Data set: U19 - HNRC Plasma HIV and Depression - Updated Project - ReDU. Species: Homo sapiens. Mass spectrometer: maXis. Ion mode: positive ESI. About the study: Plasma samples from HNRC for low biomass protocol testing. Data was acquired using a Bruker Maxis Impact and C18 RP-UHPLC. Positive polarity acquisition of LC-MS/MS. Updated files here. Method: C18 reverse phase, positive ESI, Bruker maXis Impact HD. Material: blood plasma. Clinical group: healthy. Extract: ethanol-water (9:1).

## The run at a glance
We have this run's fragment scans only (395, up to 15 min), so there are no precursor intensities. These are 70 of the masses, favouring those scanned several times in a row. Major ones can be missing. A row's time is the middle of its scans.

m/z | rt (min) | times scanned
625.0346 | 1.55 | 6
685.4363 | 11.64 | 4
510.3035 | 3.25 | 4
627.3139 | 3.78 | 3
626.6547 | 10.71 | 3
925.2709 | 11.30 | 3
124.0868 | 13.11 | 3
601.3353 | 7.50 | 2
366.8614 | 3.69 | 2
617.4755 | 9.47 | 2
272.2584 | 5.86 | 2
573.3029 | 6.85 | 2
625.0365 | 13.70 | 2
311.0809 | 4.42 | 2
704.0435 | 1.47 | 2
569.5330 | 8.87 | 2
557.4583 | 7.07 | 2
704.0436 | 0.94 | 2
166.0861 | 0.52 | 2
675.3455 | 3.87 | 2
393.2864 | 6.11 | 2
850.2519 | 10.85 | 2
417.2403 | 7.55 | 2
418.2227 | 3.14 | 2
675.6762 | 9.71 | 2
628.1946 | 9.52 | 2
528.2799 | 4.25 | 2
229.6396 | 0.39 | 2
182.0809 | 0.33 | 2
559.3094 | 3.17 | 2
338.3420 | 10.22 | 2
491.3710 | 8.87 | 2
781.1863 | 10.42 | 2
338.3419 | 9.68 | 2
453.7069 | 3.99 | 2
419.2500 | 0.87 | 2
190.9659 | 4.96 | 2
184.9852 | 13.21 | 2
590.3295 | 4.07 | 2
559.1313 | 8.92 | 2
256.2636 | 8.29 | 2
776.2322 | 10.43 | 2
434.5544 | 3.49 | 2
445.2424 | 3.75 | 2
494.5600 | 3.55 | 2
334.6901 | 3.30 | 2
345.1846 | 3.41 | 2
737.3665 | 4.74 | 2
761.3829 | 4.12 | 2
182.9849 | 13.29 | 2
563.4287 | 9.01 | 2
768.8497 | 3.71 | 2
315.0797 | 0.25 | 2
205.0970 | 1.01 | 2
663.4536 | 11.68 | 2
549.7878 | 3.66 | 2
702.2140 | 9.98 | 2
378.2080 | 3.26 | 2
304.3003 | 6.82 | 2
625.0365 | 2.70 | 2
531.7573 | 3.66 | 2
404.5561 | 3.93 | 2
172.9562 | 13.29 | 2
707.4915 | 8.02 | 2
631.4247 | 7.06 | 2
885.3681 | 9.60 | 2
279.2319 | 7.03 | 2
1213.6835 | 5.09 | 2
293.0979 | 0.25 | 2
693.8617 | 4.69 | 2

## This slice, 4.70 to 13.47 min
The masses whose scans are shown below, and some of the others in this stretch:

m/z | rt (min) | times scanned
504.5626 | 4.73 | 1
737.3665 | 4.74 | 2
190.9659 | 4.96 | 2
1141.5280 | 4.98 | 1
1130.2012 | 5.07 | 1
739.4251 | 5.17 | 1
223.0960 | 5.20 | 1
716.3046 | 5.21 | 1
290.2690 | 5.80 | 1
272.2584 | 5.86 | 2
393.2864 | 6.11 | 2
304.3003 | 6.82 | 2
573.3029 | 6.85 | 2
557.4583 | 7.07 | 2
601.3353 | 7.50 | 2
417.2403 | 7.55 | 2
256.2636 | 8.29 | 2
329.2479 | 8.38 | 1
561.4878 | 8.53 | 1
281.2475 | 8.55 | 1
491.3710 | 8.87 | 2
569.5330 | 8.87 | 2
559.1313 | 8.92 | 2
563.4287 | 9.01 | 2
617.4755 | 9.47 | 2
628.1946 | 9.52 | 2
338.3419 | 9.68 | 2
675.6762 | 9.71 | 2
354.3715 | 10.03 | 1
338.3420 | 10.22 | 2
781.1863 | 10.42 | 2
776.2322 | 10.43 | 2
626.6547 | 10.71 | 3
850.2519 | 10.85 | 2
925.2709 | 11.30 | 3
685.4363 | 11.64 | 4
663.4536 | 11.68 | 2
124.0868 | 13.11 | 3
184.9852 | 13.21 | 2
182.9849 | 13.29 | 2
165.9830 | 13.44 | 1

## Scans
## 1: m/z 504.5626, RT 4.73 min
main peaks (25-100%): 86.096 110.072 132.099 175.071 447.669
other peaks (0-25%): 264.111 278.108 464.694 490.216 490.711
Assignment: Fragments with one fitting formula: 86.096 C5H12N+. No formula scored well. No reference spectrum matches.

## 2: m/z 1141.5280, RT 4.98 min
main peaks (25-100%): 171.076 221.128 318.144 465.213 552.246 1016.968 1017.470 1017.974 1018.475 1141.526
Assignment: Fragments with one fitting formula: 171.076 C7H11N2O3+. No formula scored well. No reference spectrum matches.

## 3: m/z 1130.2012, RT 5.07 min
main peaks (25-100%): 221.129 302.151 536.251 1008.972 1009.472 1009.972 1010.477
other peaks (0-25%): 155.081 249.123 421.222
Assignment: Fragments with one fitting formula: 155.081 C7H11N2O2+. No formula scored well. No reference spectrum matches.

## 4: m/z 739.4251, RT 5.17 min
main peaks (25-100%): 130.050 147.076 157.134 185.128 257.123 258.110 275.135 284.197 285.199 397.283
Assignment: Fragments with one fitting formula: 147.076 C5H11N2O3+, 130.050 C5H8NO3+. No formula scored well. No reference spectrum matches.

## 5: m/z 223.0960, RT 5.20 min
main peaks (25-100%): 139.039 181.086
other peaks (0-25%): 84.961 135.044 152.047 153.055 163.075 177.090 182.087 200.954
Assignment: Ion formula C12H15O4+; adduct and structure open. Class: Fatty Acyls.
Annotated peaks: 135.044: C8H7O2+ (loss of C4H8O2) | 139.039: C7H7O3+ (loss of C5H8O) | 152.047: C8H8O3+• | 153.055: C8H9O3+ (loss of C4H6O) | 163.075: C10H11O2+ (loss of C2H4O2) | 177.090: C11H13O2+ (loss of CH2O2) | 181.086: C10H13O3+ (loss of C2H2O)

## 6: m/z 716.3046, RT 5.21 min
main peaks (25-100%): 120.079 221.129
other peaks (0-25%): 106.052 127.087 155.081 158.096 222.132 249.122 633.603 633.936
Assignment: Fragments with one fitting formula: 158.096 C11H12N+, 155.081 C7H11N2O2+. No formula scored well. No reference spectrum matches.

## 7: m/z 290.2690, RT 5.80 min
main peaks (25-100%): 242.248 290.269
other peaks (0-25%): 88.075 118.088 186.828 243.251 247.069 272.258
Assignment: Best ion formula, uncertain: C16H36NO3+.
Candidates for C16H36NO3 [M]+, with the chance of each: dodecyl-hydroxy-bis(2-hydroxyethyl)azanium, CCCCCCCCCCCC[N+](O)(CCO)CCO: 0.43 | something else: 0.57
Annotated peaks: 88.075: C4H10NO+ | 242.248: C15H32NO+ (loss of CH4O2) | 272.258: C16H34NO2+ (loss of H2O) | 290.269: precursor

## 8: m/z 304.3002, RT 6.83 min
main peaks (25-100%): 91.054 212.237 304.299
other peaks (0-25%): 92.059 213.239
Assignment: Ion formula C21H38N+; adduct and structure open. Class: Benzene and substituted derivatives.
Annotated peaks: 91.054: C7H7+ | 212.237: C14H30N+ (loss of C7H8) | 304.299: precursor

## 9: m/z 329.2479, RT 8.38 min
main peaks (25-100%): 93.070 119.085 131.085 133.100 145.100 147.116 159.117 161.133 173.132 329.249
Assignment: Ion formula C22H33O2+; adduct and structure open.
Annotated peaks: 93.070: C7H9+ | 119.085: C9H11+ | 131.085: C10H11+ | 145.100: C11H13+ | 147.116: C11H15+ | 159.117: C12H15+ | 161.133: C12H17+ | 173.132: C13H17+ | 329.249: precursor

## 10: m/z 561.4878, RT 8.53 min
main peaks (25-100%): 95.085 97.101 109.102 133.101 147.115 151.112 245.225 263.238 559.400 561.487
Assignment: Ion formula C36H65O4+; adduct and structure open. Class: Fatty Acyls.
Annotated peaks: 95.085: C7H11+ | 97.101: C7H13+ | 109.102: C8H13+ | 133.101: C10H13+ | 151.112: C10H15O+ | 245.225: C18H29+ | 561.487: precursor

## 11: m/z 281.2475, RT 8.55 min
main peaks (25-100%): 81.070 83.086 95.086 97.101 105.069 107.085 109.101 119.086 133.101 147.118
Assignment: Ion formula C18H33O2+; adduct and structure open. Class: Fatty Acyls.
Annotated peaks: 81.070: C6H9+ | 83.086: C6H11+ | 95.086: C7H11+ | 97.101: C7H13+ | 105.069: C8H9+ | 107.085: C8H11+ | 109.101: C8H13+ | 119.086: C9H11+ | 133.101: C10H13+

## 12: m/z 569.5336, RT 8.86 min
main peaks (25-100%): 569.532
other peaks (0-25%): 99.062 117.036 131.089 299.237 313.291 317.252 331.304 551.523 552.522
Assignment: Losses from the precursor: H2O to 551.523. No formula scored well. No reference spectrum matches.

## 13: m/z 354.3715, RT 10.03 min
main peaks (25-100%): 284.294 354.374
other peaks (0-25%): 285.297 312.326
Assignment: Likely formula C23H47NO ([M+H]+, ion C23H48NO+). Class: Fatty Acyls.
Annotated peaks: 284.294: C18H38NO+ (loss of C5H10) | 312.326: C20H42NO+ (loss of C3H6) | 354.374: precursor

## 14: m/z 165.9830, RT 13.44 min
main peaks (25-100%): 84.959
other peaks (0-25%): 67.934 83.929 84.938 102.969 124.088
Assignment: Likely inorganic or metal-containing ion.

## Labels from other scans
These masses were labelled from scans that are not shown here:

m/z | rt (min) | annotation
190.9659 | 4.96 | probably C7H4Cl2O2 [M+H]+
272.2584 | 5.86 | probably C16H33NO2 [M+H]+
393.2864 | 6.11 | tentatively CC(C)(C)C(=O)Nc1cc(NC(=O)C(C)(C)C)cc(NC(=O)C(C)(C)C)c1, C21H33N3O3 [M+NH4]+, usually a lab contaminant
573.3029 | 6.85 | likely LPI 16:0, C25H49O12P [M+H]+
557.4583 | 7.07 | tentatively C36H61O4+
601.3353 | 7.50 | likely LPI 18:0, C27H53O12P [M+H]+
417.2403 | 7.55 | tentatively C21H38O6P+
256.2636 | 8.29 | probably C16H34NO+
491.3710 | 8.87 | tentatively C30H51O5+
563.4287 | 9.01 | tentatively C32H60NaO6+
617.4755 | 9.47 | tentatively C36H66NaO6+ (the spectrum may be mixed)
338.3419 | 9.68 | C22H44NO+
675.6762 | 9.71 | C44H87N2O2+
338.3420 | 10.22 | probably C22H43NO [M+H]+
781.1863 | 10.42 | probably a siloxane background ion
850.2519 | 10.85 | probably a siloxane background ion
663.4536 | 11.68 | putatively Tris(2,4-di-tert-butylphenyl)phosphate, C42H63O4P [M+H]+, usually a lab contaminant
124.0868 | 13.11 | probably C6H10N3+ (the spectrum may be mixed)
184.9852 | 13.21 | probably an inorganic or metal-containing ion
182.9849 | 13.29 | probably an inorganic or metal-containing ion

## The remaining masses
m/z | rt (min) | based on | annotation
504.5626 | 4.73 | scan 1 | unlabelled
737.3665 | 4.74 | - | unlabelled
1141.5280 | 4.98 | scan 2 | unlabelled
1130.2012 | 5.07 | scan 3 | unlabelled
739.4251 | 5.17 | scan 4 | unlabelled
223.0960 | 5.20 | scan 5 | C12H15O4+
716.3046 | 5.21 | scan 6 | unlabelled
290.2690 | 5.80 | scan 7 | tentatively C16H36NO3+
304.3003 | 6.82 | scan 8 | C21H38N+
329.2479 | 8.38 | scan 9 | C22H33O2+
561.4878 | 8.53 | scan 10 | C36H65O4+
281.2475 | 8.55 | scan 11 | C18H33O2+
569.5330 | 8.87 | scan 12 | unlabelled
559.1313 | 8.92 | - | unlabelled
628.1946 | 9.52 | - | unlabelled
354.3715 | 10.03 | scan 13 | probably C23H47NO [M+H]+
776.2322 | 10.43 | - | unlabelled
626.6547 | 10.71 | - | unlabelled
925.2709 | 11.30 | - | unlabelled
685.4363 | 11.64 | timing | probably [M+Na]+ of the molecule that gives 663.4536 (putatively Tris(2,4-di-tert-butylphenyl)phosphate), usually a lab contaminant
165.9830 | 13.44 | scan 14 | probably an inorganic or metal-containing ion

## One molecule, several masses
- At 11.68 min, 2 masses probably come from one molecule, putatively Tris(2,4-di-tert-butylphenyl)phosphate (C42H63O4P), usually a lab contaminant: 663.4536 [M+H]+ and 685.4363 [M+Na]+.